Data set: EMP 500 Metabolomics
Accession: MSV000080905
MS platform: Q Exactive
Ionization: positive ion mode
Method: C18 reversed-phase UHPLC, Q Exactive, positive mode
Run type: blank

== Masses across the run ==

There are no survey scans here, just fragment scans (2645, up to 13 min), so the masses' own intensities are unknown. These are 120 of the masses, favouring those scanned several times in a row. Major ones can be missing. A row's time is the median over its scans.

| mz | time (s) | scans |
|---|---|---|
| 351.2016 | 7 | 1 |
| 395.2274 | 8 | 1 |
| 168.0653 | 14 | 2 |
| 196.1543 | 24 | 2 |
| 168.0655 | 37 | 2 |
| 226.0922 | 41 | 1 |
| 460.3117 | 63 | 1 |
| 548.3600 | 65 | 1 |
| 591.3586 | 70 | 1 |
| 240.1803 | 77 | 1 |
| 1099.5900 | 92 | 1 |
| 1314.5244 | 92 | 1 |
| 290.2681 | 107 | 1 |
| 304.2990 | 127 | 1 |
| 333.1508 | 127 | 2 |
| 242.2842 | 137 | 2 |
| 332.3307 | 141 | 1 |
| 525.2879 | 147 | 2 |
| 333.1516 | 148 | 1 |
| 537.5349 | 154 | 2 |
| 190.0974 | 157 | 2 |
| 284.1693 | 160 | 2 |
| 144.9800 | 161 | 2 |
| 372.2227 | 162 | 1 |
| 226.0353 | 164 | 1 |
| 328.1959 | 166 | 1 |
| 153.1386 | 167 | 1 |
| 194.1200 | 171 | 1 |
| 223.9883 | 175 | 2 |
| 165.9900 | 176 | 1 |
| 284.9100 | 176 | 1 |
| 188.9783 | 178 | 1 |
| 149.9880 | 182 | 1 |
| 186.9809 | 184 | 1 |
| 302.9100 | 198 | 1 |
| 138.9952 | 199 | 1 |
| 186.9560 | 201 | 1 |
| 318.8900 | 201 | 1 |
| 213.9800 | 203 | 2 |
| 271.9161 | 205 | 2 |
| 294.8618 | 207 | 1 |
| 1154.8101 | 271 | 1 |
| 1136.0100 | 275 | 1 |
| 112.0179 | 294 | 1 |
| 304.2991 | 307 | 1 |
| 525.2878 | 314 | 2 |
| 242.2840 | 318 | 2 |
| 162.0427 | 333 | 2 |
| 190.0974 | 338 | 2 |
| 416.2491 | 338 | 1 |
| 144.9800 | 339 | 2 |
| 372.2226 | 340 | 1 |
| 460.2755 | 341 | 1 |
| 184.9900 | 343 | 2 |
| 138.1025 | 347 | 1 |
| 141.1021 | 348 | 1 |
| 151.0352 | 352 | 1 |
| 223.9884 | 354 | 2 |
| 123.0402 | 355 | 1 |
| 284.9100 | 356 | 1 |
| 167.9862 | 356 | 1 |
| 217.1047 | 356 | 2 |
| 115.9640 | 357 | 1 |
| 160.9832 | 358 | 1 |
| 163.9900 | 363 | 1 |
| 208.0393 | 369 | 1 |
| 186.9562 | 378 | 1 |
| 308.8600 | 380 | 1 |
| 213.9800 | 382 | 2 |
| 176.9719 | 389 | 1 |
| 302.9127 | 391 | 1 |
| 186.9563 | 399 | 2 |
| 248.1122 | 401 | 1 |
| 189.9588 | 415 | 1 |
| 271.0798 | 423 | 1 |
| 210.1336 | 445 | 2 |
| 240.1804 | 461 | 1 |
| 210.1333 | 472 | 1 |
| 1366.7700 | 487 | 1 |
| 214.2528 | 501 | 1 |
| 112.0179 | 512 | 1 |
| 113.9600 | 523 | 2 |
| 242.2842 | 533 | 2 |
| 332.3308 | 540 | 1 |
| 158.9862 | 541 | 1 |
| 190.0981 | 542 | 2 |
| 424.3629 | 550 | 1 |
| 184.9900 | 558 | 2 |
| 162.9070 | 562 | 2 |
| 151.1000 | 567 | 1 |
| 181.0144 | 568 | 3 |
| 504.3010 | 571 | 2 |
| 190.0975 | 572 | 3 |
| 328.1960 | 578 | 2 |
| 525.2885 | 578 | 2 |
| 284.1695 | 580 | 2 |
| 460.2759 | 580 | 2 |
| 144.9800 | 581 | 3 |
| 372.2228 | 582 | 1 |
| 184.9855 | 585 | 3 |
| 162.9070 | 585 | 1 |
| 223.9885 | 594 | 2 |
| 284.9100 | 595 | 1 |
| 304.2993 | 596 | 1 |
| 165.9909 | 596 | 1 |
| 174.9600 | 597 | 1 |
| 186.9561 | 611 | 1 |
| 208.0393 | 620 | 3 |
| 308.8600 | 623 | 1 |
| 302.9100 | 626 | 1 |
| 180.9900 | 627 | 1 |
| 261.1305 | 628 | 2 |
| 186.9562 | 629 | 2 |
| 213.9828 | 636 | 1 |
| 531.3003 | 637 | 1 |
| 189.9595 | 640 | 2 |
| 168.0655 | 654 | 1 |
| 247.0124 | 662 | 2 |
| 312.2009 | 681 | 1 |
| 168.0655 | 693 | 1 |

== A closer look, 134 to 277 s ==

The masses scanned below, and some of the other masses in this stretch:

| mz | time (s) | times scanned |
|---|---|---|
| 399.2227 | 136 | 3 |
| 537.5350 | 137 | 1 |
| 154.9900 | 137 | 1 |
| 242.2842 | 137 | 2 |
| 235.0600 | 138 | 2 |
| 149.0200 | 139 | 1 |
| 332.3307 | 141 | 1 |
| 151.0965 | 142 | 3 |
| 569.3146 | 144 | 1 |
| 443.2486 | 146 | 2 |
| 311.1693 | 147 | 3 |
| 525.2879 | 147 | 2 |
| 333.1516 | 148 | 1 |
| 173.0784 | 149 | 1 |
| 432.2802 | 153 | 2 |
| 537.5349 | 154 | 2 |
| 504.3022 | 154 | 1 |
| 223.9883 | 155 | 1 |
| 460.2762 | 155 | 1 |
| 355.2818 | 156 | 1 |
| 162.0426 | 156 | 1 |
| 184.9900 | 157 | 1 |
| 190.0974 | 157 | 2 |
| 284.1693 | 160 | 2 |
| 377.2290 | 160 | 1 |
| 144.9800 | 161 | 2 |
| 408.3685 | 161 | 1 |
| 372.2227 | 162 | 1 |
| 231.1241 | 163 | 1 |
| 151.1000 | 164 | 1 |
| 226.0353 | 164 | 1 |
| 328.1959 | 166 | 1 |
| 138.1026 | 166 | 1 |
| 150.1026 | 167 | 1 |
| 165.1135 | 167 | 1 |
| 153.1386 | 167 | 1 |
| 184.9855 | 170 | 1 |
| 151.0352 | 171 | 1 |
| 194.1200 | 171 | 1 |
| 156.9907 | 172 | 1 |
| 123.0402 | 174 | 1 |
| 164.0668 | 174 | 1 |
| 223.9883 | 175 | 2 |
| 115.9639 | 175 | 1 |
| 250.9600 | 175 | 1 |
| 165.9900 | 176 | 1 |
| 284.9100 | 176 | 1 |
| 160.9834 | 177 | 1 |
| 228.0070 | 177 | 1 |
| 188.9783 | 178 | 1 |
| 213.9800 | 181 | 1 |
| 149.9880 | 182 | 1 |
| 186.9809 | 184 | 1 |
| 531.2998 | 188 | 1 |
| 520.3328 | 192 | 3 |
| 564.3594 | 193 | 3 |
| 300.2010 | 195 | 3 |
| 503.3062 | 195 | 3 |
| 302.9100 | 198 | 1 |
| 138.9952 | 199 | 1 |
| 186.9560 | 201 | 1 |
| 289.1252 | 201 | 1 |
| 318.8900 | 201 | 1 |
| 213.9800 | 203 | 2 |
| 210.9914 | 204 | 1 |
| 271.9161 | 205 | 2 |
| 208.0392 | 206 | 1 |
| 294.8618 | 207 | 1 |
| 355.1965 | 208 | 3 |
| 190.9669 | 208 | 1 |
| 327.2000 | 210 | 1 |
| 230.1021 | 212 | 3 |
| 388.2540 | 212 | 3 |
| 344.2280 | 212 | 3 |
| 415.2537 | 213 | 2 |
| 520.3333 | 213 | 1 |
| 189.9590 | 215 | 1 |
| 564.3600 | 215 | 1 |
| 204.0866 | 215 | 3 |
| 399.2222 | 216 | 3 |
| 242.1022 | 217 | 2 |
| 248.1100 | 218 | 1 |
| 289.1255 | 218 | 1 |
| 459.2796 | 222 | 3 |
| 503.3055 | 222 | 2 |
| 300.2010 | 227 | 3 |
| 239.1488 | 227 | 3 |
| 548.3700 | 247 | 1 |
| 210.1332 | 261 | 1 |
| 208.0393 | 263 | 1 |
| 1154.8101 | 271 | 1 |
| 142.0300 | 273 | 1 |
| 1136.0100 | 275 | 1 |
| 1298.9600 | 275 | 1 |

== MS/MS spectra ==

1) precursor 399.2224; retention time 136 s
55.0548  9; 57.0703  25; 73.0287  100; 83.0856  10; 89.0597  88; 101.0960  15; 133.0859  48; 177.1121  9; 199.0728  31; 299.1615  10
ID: Likely formula C17H34O10 ([M+H]+, ion C17H35O10+). Confidence 0.90.
Ranked candidates for C17H34O10 [M+H]+:
- 17% O=COCCOCCOCCOCCOCCOCCOCCOCCO (in silico)
- 15% O=C(O)CCOCCOCCOCCOCCOCCOCCOCCO
- 68% not listed
Fragment ions:
- 55.0548 C4H7+
- 57.0703 C4H9+
- 73.0287 C3H5O2+
- 83.0856 C6H11+
- 89.0597 C4H9O2+
- 101.0960 C6H13O+

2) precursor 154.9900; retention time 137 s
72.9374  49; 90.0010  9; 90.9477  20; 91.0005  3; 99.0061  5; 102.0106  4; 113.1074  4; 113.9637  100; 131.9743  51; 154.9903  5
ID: Likely inorganic or metal-containing ion. Confidence 0.80.

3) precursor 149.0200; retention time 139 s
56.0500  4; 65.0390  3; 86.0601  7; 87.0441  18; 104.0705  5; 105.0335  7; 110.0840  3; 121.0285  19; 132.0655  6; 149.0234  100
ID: By mass alone: 65.0390 C5H5+. Formula: undetermined. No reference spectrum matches.

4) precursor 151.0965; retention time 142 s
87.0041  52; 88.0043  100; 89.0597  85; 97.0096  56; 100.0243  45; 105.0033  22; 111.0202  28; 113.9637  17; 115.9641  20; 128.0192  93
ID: The ion is C6H15O4+. Much of the strong signal is not assigned to this ion.

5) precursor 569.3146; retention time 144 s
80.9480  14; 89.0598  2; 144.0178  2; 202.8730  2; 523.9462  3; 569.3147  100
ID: The ion is C24H50NaO13+. This ion alone may not settle the call.

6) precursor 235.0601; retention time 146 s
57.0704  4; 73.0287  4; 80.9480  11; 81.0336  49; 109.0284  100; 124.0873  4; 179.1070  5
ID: [M+H]+ of C12H10O5; a weak lead is Cirsiumaldehyde, O=Cc1ccc(COCc2ccc(C=O)o2)o1 or something close to it. Confidence 0.58.
Ranked candidates for C12H10O5 [M+H]+:
- 28% Cirsiumaldehyde, O=Cc1ccc(COCc2ccc(C=O)o2)o1
- 72% not listed
Fragment ions:
- 73.0287 C3H5O2+ loss of C9H6O3
- 81.0336 C5H5O+ loss of C7H6O4
- 109.0284 C6H5O2+ loss of C6H6O3

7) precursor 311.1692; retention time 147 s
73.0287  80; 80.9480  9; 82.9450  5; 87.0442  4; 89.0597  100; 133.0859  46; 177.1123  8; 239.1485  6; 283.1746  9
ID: Likely O=COCCOCCOCCOCCOCCOCCO (C13H26O8, [M+H]+). Confidence 0.71. Class: Carboxylic acids and derivatives.
Ranked candidates for C13H26O8 [M+H]+:
- 71% O=COCCOCCOCCOCCOCCOCCO
- 3% O=C(O)CCOCCOCCOCCOCCOCCO
- 26% not listed
Fragment ions:
- 73.0287 C3H5O2+
- 89.0597 C4H9O2+ (*CCOCCO)
- 239.1485 C10H23O6+ loss of C3H4O2
- 283.1746 C12H27O7+ loss of CO

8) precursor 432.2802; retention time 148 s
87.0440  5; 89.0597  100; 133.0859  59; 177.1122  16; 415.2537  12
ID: Likely Nonaethylene glycol, OCCOCCOCCOCCOCCOCCOCCOCCOCCO (C18H38O10, [M+NH4]+). Confidence 0.88. Class: Organooxygen compounds.
Ranked candidates for C18H38O10 [M+NH4]+:
- 88% Nonaethylene glycol, OCCOCCOCCOCCOCCOCCOCCOCCOCCO
- 12% not listed
Fragment ions:
- 87.0440 C4H7O2+
- 89.0597 C4H9O2+ (*CCOCCO)
- 415.2537 C18H39O10+ loss of NH3

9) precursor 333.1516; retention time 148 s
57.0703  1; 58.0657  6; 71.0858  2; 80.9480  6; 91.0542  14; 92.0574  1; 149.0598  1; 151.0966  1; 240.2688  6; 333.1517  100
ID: The ion is C13H26NaO8+. This ion alone may not settle the call.

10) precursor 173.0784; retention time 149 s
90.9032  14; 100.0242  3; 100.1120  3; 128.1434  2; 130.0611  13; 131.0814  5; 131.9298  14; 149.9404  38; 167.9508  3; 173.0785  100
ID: Tentative composition C6H14NaO4+. This ion alone may not settle the call.

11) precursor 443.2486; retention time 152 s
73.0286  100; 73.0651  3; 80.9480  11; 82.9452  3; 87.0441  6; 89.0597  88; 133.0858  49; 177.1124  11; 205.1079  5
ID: Likely formula C19H38O11 ([M+H]+, ion C19H39O11+). Confidence 0.76.
Ranked candidates for C19H38O11 [M+H]+:
- 17% O=COCCOCCOCCOCCOCCOCCOCCOCCOCCO (in silico)
- 5% O=C(O)CCOCCOCCOCCOCCOCCOCCOCCOCCO
- 78% not listed
Fragment ions:
- 73.0286 C3H5O2+
- 87.0441 C4H7O2+
- 89.0597 C4H9O2+
- 205.1079 C9H17O5+

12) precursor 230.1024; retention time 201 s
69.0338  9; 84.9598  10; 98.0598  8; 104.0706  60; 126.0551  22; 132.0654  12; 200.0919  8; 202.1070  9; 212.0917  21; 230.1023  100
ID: The ion is C10H16NO5+. Confidence 0.99.
Fragment ions:
- 69.0338 C4H5O+ loss of C6H11NO4
- 98.0598 C5H8NO+ loss of C5H8O4
- 104.0706 C4H10NO2+ loss of C6H6O3
- 126.0551 C6H8NO2+ loss of C4H8O3
- 132.0654 C5H10NO3+ loss of C5H6O2
- 200.0919 C9H14NO4+ loss of CH2O
- 202.1070 C9H16NO4+ loss of CO
- 212.0917 C10H14NO4+ loss of H2O
- 230.1023 C10H16NO5+ precursor

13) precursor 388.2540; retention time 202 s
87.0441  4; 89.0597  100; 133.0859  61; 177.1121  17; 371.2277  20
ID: C16H34O9, seen as [M+NH4]+; assigned to Octaethylene glycol, OCCOCCOCCOCCOCCOCCOCCOCCO. Confidence 0.91. Class: Organooxygen compounds.
Ranked candidates for C16H34O9 [M+NH4]+:
- 91% Octaethylene glycol, OCCOCCOCCOCCOCCOCCOCCOCCO
- 9% not listed
Fragment ions:
- 87.0441 C4H7O2+
- 89.0597 C4H9O2+ (*CCOCCO)
- 371.2277 C16H35O9+ loss of NH3

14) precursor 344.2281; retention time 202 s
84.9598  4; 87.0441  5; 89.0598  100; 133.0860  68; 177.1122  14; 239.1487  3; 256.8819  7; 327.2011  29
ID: C14H30O8, seen as [M+NH4]+; assigned to heptaethylene glycol, OCCOCCOCCOCCOCCOCCOCCO. Confidence 0.96. Class: Organooxygen compounds.
Ranked candidates for C14H30O8 [M+NH4]+:
- 96% heptaethylene glycol, OCCOCCOCCOCCOCCOCCOCCO
- 4% not listed
Fragment ions:
- 87.0441 C4H7O2+
- 89.0598 C4H9O2+ (*CCOCCO)
- 327.2011 C14H31O8+ loss of NH3

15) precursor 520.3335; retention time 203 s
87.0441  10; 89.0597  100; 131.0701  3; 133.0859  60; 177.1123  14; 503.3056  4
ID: [M+NH4]+, C22H46O12, OCCOCCOCCOCCOCCOCCOCCOCCOCCOCCOCCO, undecaethylene glycol [level 2]. Class: Organic oxygen compounds > Organooxygen compounds.
Fragment ions:
- 87.0441 C4H7O2+
- 89.0597 C4H9O2+ (*CCOCCO)
- 131.0701 C6H11O3+
- 503.3056 C22H47O12+ loss of NH3

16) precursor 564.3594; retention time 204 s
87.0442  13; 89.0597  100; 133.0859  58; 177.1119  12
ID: [M+NH4]+ of C24H50O13: dodecaethylene glycol, OCCOCCOCCOCCOCCOCCOCCOCCOCCOCCOCCOCCO, or an isomer much like it. Confidence 0.95.
Ranked candidates for C24H50O13 [M+NH4]+:
- 48% dodecaethylene glycol, OCCOCCOCCOCCOCCOCCOCCOCCOCCOCCOCCOCCO
- 52% not listed
Fragment ions:
- 87.0442 C4H7O2+
- 89.0597 C4H9O2+

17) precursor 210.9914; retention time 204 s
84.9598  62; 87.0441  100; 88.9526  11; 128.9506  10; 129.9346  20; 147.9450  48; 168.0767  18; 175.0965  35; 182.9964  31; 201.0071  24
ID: Likely inorganic or metal-containing ion. Confidence 0.80.

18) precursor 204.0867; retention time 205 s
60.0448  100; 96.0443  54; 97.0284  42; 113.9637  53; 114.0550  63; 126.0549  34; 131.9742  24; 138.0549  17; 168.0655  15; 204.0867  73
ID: Tentative composition C8H14NO5+. Confidence 0.80.
Fragment ions:
- 60.0448 C2H6NO+ loss of C6H8O4
- 96.0443 C5H6NO+ loss of C3H8O4
- 97.0284 C5H5O2+ loss of C3H9NO3
- 114.0550 C5H8NO2+ loss of C3H6O3
- 126.0549 C6H8NO2+ loss of C2H6O3
- 138.0549 C7H8NO2+
- 168.0655 C8H10NO3+ loss of 2 H2O
- 204.0867 C8H14NO5+ precursor

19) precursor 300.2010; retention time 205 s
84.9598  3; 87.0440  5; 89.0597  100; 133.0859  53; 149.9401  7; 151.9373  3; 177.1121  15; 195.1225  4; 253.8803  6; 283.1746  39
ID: C12H26O7, seen as [M+NH4]+; assigned to Hexaethylene glycol, OCCOCCOCCOCCOCCOCCO. Confidence 0.92.
Ranked candidates for C12H26O7 [M+NH4]+:
- 92% Hexaethylene glycol, OCCOCCOCCOCCOCCOCCO
- 8% not listed
Fragment ions:
- 87.0440 C4H7O2+
- 89.0597 C4H9O2+ (*CCOCCO)
- 283.1746 C12H27O7+ loss of NH3

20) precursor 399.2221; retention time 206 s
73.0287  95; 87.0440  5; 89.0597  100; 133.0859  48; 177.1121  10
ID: Likely formula C17H34O10 ([M+H]+, ion C17H35O10+). Confidence 0.93.
Ranked candidates for C17H34O10 [M+H]+:
- 17% O=COCCOCCOCCOCCOCCOCCOCCOCCO (in silico)
- 15% O=C(O)CCOCCOCCOCCOCCOCCOCCOCCO
- 68% not listed
Fragment ions:
- 73.0287 C3H5O2+
- 87.0440 C4H7O2+
- 89.0597 C4H9O2+

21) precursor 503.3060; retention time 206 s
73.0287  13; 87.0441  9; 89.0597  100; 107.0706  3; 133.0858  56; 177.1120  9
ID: undecaethylene glycol, C22H46O12, [M+H]+, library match (level 2). SMILES C(COCCOCCOCCOCCOCCOCCOCCOCCO)OCCOCCO. Class: Organooxygen compounds.
Fragment ions:
- 87.0441 C4H7O2+
- 89.0597 C4H9O2+ (*CCOCCO)
- 107.0706 C4H11O3+ (*OCCOCCO)

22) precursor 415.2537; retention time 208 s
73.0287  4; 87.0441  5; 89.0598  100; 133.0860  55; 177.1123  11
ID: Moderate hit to Nonaethylene glycol, C(COCCOCCOCCOCCOCCOCCO)OCCOCCO; C18H38O10 as [M+H]+. The formula is firmer than the structure. Belongs to Organooxygen compounds.
Fragment ions:
- 87.0441 C4H7O2+
- 89.0598 C4H9O2+

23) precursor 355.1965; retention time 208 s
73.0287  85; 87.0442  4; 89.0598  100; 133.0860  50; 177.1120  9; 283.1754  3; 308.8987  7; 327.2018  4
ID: Likely formula C15H30O9 ([M+H]+, ion C15H31O9+). Confidence 0.98.
Ranked candidates for C15H30O9 [M+H]+:
- 22% O=COCCOCCOCCOCCOCCOCCOCCO (in silico)
- 78% not listed
Fragment ions:
- 73.0287 C3H5O2+
- 87.0442 C4H7O2+
- 89.0598 C4H9O2+
- 327.2018 C14H31O8+ loss of CO

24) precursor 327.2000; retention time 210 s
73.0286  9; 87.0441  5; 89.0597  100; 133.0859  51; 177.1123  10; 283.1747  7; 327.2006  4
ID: C14H30O8, seen as [M+H]+; assigned to heptaethylene glycol, OCCOCCOCCOCCOCCOCCOCCO. Confidence 0.99. Class: Organooxygen compounds.
Ranked candidates for C14H30O8 [M+H]+:
- 99% heptaethylene glycol, OCCOCCOCCOCCOCCOCCOCCO
- 1% not listed
Fragment ions:
- 73.0286 C3H5O2+
- 87.0441 C4H7O2+
- 89.0597 C4H9O2+ (*CCOCCO)
- 283.1747 C12H27O7+ loss of C2H4O
- 327.2006 C14H31O8+ precursor

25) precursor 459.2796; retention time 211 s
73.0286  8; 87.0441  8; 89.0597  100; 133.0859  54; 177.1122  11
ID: C20H42O11, seen as [M+H]+; assigned to decaethylene glycol, OCCOCCOCCOCCOCCOCCOCCOCCOCCOCCO. Confidence 0.92. Class: Organooxygen compounds.
Ranked candidates for C20H42O11 [M+H]+:
- 92% decaethylene glycol, OCCOCCOCCOCCOCCOCCOCCOCCOCCOCCO
- 8% not listed
Fragment ions:
- 73.0286 C3H5O2+
- 87.0441 C4H7O2+
- 89.0597 C4H9O2+ (*CCOCCO)

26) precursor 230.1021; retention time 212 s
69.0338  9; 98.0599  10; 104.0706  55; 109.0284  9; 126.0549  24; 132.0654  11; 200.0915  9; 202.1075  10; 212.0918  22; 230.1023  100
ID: The ion is C10H16NO5+. Confidence 0.99.
Fragment ions:
- 69.0338 C4H5O+ loss of C6H11NO4
- 98.0599 C5H8NO+ loss of C5H8O4
- 104.0706 C4H10NO2+ loss of C6H6O3
- 109.0284 C6H5O2+ loss of C4H11NO3
- 126.0549 C6H8NO2+ loss of C4H8O3
- 132.0654 C5H10NO3+ loss of C5H6O2
- 200.0915 C9H14NO4+ loss of CH2O
- 202.1075 C9H16NO4+ loss of CO
- 212.0918 C10H14NO4+ loss of H2O
- 230.1023 C10H16NO5+ precursor

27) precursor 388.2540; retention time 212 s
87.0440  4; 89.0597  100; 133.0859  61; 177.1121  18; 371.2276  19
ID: C16H34O9, seen as [M+NH4]+; assigned to Octaethylene glycol, OCCOCCOCCOCCOCCOCCOCCOCCO. Confidence 0.91. Class: Organooxygen compounds.
Ranked candidates for C16H34O9 [M+NH4]+:
- 91% Octaethylene glycol, OCCOCCOCCOCCOCCOCCOCCOCCO
- 9% not listed
Fragment ions:
- 87.0440 C4H7O2+
- 89.0597 C4H9O2+ (*CCOCCO)
- 371.2276 C16H35O9+ loss of NH3

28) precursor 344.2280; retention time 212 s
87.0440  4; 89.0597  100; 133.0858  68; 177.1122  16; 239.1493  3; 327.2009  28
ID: C14H30O8, seen as [M+NH4]+; assigned to heptaethylene glycol, OCCOCCOCCOCCOCCOCCOCCO. Confidence 0.96. Class: Organooxygen compounds.
Ranked candidates for C14H30O8 [M+NH4]+:
- 96% heptaethylene glycol, OCCOCCOCCOCCOCCOCCOCCO
- 4% not listed
Fragment ions:
- 89.0597 C4H9O2+ (*CCOCCO)
- 327.2009 C14H31O8+ loss of NH3

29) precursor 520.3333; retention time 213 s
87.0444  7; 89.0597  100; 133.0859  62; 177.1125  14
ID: C22H46O12, seen as [M+NH4]+. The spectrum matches undecaethylene glycol, O(CCOCCOCCO)CCOCCOCCOCCOCCOCCOCCOCCO (MSI level 2). Class: Organic oxygen compounds / Organooxygen compounds.
Fragment ions:
- 87.0444 C4H7O2+
- 89.0597 C4H9O2+ (*CCOCCO)

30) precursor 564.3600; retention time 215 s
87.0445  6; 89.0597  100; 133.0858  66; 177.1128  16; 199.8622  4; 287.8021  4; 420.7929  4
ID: [M+NH4]+ of C24H50O13: dodecaethylene glycol, OCCOCCOCCOCCOCCOCCOCCOCCOCCOCCOCCOCCO, or an isomer much like it. Confidence 0.94. Class: Organooxygen compounds.
Ranked candidates for C24H50O13 [M+NH4]+:
- 48% dodecaethylene glycol, OCCOCCOCCOCCOCCOCCOCCOCCOCCOCCOCCOCCO
- 52% not listed
Fragment ions:
- 87.0445 C4H7O2+
- 89.0597 C4H9O2+

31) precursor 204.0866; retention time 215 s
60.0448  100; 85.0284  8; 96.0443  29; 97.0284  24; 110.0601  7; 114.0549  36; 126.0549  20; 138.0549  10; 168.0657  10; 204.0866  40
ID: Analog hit: Glucosamine | NC1C(O)OC(CO)C(O)C1O | [M+H-H2O]+ | delta +42.0106 | +C2H2O. That gives C8H14NO5+. The link is tentative.
Fragment ions:
- 60.0448 C2H6NO+ loss of C6H8O4
- 85.0284 C4H5O2+ loss of C4H9NO3
- 96.0443 C5H6NO+ loss of C3H8O4
- 97.0284 C5H5O2+ loss of C3H9NO3
- 110.0601 C6H8NO+ loss of C2H6O4
- 114.0549 C5H8NO2+ loss of C3H6O3
- 126.0549 C6H8NO2+ loss of C2H6O3
- 138.0549 C7H8NO2+
- 168.0657 C8H10NO3+ loss of 2 H2O
- 204.0866 C8H14NO5+ precursor

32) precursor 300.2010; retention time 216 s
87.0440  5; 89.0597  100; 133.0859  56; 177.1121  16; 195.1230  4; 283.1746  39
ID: C12H26O7, seen as [M+NH4]+; assigned to Hexaethylene glycol, OCCOCCOCCOCCOCCOCCO. Confidence 0.94. Class: Organooxygen compounds.
Ranked candidates for C12H26O7 [M+NH4]+:
- 94% Hexaethylene glycol, OCCOCCOCCOCCOCCOCCO
- 6% not listed
Fragment ions:
- 87.0440 C4H7O2+
- 89.0597 C4H9O2+ (*CCOCCO)
- 283.1746 C12H27O7+ loss of NH3

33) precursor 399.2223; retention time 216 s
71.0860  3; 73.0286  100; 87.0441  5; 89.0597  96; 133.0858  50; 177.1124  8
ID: Likely formula C17H34O10 ([M+H]+, ion C17H35O10+). Confidence 0.93.
Ranked candidates for C17H34O10 [M+H]+:
- 17% O=COCCOCCOCCOCCOCCOCCOCCOCCO (in silico)
- 15% O=C(O)CCOCCOCCOCCOCCOCCOCCOCCO
- 68% not listed
Fragment ions:
- 73.0286 C3H5O2+
- 87.0441 C4H7O2+
- 89.0597 C4H9O2+

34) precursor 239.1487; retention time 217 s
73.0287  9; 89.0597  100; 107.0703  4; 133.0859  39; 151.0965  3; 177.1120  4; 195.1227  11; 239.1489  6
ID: The ion is C10H23O6+. Confidence 1.00. Class: Organooxygen compounds.
Fragment ions:
- 73.0287 C3H5O2+
- 89.0597 C4H9O2+ loss of C6H14O4
- 195.1227 C8H19O5+ loss of C2H4O
- 239.1489 C10H23O6+ precursor

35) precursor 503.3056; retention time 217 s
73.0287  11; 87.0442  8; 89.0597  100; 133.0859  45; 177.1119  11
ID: C22H46O12, seen as [M+H]+. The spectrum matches undecaethylene glycol, O(CCOCCOCCOCCOCCO)CCOCCOCCOCCOCCOCCO (MSI level 2).
Fragment ions:
- 87.0442 C4H7O2+
- 89.0597 C4H9O2+ (*CCOCCO)

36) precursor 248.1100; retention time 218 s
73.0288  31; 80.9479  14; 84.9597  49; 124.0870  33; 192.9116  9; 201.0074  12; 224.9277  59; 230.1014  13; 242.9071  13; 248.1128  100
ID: By mass alone: 124.0870 C6H10N3+. Formula: undetermined. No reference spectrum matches.

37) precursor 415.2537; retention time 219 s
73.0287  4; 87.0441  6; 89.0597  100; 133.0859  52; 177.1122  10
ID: C18H38O10, [M+H]+: Nonaethylene glycol or an isomer (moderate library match). OCCOCCOCCOCCOCCOCCOCCOCCOCCO. (Organooxygen compounds).
Fragment ions:
- 87.0441 C4H7O2+
- 89.0597 C4H9O2+

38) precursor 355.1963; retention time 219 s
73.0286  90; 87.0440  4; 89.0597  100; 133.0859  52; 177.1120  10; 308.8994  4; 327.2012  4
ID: Likely formula C15H30O9 ([M+H]+, ion C15H31O9+). Confidence 0.98. Class: Carboxylic acids and derivatives.
Ranked candidates for C15H30O9 [M+H]+:
- 22% O=COCCOCCOCCOCCOCCOCCOCCO (in silico)
- 78% not listed
Fragment ions:
- 73.0286 C3H5O2+
- 87.0440 C4H7O2+
- 89.0597 C4H9O2+
- 327.2012 C14H31O8+ loss of CO

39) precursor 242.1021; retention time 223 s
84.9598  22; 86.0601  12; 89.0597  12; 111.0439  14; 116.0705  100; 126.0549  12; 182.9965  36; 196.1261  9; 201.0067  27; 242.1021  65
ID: Tentative composition C11H16NO5+. Confidence 0.69.
Fragment ions:
- 86.0601 C4H8NO+ loss of C7H8O4
- 89.0597 C4H9O2+ loss of C7H7NO3
- 111.0439 C6H7O2+ loss of C5H9NO3
- 116.0705 C5H10NO2+ loss of C6H6O3
- 126.0549 C6H8NO2+ loss of C5H8O3
- 242.1021 C11H16NO5+ precursor

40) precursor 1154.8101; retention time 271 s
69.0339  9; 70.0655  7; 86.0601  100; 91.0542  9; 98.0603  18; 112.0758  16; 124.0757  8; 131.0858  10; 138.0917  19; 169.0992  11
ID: By mass alone: 138.0917 C8H12NO+, 131.0858 C10H11+, 124.0757 C7H10NO+, 112.0758 C6H10NO+, 98.0603 C5H8NO+, 91.0542 C7H7+, 86.0601 C4H8NO+, 70.0655 C4H8N+, 69.0339 C4H5O+. Formula: undetermined. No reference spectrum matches.

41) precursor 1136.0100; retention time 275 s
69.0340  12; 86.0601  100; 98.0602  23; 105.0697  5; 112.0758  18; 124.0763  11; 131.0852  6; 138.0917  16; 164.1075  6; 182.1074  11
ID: By mass alone: 164.1075 C10H14NO+, 138.0917 C8H12NO+, 131.0852 C10H11+, 112.0758 C6H10NO+, 105.0697 C8H9+, 98.0602 C5H8NO+, 86.0601 C4H8NO+, 69.0340 C4H5O+. Formula: undetermined. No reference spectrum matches.

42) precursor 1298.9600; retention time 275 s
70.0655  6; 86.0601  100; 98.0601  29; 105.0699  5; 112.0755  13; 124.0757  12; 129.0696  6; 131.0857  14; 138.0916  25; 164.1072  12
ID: By mass alone: 164.1072 C10H14NO+, 138.0916 C8H12NO+, 131.0857 C10H11+, 129.0696 C10H9+, 124.0757 C7H10NO+, 112.0755 C6H10NO+, 105.0699 C8H9+, 98.0601 C5H8NO+, 86.0601 C4H8NO+, 70.0655 C4H8N+. Formula: undetermined. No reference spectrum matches.

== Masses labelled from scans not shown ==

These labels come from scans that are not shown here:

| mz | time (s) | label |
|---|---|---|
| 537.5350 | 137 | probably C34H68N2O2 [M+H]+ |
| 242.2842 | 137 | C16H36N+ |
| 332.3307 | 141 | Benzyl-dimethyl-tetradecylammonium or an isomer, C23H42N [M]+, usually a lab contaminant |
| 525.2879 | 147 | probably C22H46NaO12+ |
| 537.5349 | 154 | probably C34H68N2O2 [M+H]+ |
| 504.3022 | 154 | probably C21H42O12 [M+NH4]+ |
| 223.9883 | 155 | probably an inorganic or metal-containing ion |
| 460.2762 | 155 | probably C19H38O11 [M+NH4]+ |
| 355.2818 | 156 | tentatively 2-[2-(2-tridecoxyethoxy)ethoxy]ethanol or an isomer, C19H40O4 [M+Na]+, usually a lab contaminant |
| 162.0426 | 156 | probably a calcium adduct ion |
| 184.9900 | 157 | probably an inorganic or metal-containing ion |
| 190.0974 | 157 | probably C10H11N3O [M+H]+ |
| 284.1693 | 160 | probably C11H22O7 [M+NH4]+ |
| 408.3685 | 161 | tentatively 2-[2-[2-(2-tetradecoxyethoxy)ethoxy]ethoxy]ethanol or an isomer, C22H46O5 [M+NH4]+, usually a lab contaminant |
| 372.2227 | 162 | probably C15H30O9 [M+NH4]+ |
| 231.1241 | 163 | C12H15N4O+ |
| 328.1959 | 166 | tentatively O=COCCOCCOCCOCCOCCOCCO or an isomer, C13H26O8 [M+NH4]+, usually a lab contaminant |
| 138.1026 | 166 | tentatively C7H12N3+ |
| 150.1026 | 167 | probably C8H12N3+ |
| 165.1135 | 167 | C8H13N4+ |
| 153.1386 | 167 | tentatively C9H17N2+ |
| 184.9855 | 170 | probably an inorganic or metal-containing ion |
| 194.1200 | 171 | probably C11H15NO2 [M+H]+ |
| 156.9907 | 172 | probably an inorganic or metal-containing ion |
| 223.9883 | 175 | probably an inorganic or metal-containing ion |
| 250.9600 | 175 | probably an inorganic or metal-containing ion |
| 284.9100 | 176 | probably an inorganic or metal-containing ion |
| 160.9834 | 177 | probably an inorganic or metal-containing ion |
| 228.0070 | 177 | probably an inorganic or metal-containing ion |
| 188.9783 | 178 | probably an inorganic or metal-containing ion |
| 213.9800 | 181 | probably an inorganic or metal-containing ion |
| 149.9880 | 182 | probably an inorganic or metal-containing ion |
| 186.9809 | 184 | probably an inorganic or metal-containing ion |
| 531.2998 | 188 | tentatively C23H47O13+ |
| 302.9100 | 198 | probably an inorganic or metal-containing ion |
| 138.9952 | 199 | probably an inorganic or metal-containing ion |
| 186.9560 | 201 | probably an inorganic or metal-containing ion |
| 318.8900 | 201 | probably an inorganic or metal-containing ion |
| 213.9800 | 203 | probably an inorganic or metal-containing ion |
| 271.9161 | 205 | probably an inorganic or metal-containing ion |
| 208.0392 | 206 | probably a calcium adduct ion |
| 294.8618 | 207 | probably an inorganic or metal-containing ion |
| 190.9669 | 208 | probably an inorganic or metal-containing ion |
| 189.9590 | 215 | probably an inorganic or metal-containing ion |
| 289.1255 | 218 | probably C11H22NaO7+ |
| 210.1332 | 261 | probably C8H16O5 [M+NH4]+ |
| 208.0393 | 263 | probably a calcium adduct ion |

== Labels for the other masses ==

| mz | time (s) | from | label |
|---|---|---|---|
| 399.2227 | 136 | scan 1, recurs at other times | probably C17H34O10 [M+H]+ (perhaps background, or a peak's tail) |
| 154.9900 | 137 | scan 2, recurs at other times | probably an inorganic or metal-containing ion (perhaps background, or a peak's tail) |
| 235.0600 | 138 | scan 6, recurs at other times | tentatively Cirsiumaldehyde or an isomer, C12H10O5 [M+H]+ (perhaps background, or a peak's tail) |
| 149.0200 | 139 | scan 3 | not assigned |
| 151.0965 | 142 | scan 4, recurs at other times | probably C6H15O4+ (the spectrum may be mixed) (perhaps background, or a peak's tail) |
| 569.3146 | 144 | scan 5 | probably C24H50NaO13+ |
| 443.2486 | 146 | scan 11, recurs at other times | probably C19H38O11 [M+H]+ (perhaps background, or a peak's tail) |
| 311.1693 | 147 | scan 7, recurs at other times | likely O=COCCOCCOCCOCCOCCOCCO, C13H26O8 [M+H]+, usually a lab contaminant (perhaps background, or a peak's tail) |
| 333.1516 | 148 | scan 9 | probably C13H26NaO8+ |
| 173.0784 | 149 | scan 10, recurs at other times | tentatively C6H14NaO4+ (perhaps background, or a peak's tail) |
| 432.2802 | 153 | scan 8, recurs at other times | likely Nonaethylene glycol, C18H38O10 [M+NH4]+, usually a lab contaminant (perhaps background, or a peak's tail) |
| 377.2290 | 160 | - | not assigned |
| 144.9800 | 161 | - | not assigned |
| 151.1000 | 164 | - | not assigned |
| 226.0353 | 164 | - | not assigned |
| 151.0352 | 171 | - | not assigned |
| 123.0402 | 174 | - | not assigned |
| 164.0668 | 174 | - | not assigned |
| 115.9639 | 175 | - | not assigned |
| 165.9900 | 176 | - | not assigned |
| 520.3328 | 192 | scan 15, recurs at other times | putatively undecaethylene glycol, C22H46O12 [M+NH4]+, usually a lab contaminant (perhaps background, or a peak's tail) |
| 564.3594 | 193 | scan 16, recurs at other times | dodecaethylene glycol or an isomer, C24H50O13 [M+NH4]+, usually a lab contaminant (perhaps background, or a peak's tail) |
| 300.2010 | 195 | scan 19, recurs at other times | Hexaethylene glycol, C12H26O7 [M+NH4]+, usually a lab contaminant (perhaps background, or a peak's tail) |
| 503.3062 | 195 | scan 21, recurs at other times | putatively undecaethylene glycol, C22H46O12 [M+H]+, usually a lab contaminant (perhaps background, or a peak's tail) |
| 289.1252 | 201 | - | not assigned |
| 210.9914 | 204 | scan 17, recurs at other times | probably an inorganic or metal-containing ion (perhaps background, or a peak's tail) |
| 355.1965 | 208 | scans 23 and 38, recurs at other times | probably C15H30O9 [M+H]+ (perhaps background, or a peak's tail) |
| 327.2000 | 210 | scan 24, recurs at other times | heptaethylene glycol, C14H30O8 [M+H]+, usually a lab contaminant (perhaps background, or a peak's tail) |
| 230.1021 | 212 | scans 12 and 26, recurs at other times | C10H16NO5+ (perhaps background, or a peak's tail) |
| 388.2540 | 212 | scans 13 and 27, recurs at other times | Octaethylene glycol, C16H34O9 [M+NH4]+, usually a lab contaminant (perhaps background, or a peak's tail) |
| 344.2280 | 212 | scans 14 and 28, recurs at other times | heptaethylene glycol, C14H30O8 [M+NH4]+, usually a lab contaminant (perhaps background, or a peak's tail) |
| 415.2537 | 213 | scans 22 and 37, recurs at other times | tentatively Nonaethylene glycol or an isomer, C18H38O10 [M+H]+, usually a lab contaminant (perhaps background, or a peak's tail) |
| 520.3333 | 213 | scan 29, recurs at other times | putatively undecaethylene glycol, C22H46O12 [M+NH4]+, usually a lab contaminant (perhaps background, or a peak's tail) |
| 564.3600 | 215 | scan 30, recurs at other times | dodecaethylene glycol or an isomer, C24H50O13 [M+NH4]+, usually a lab contaminant (perhaps background, or a peak's tail) |
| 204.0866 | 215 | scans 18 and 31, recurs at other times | tentatively C8H14NO5+ (perhaps background, or a peak's tail) |
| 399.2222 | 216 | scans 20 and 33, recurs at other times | probably C17H34O10 [M+H]+ (perhaps background, or a peak's tail) |
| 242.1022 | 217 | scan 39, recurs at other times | tentatively C11H16NO5+ (perhaps background, or a peak's tail) |
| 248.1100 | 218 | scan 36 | not assigned |
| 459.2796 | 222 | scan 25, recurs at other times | decaethylene glycol, C20H42O11 [M+H]+, usually a lab contaminant (perhaps background, or a peak's tail) |
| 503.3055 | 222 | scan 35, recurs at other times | putatively undecaethylene glycol, C22H46O12 [M+H]+, usually a lab contaminant (perhaps background, or a peak's tail) |
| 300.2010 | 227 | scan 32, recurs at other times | Hexaethylene glycol, C12H26O7 [M+NH4]+, usually a lab contaminant (perhaps background, or a peak's tail) |
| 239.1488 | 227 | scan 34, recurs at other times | C10H23O6+ (perhaps background, or a peak's tail) |
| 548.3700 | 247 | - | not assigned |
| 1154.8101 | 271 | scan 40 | not assigned |
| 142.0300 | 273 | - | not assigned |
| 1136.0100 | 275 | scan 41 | not assigned |
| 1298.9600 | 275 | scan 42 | not assigned |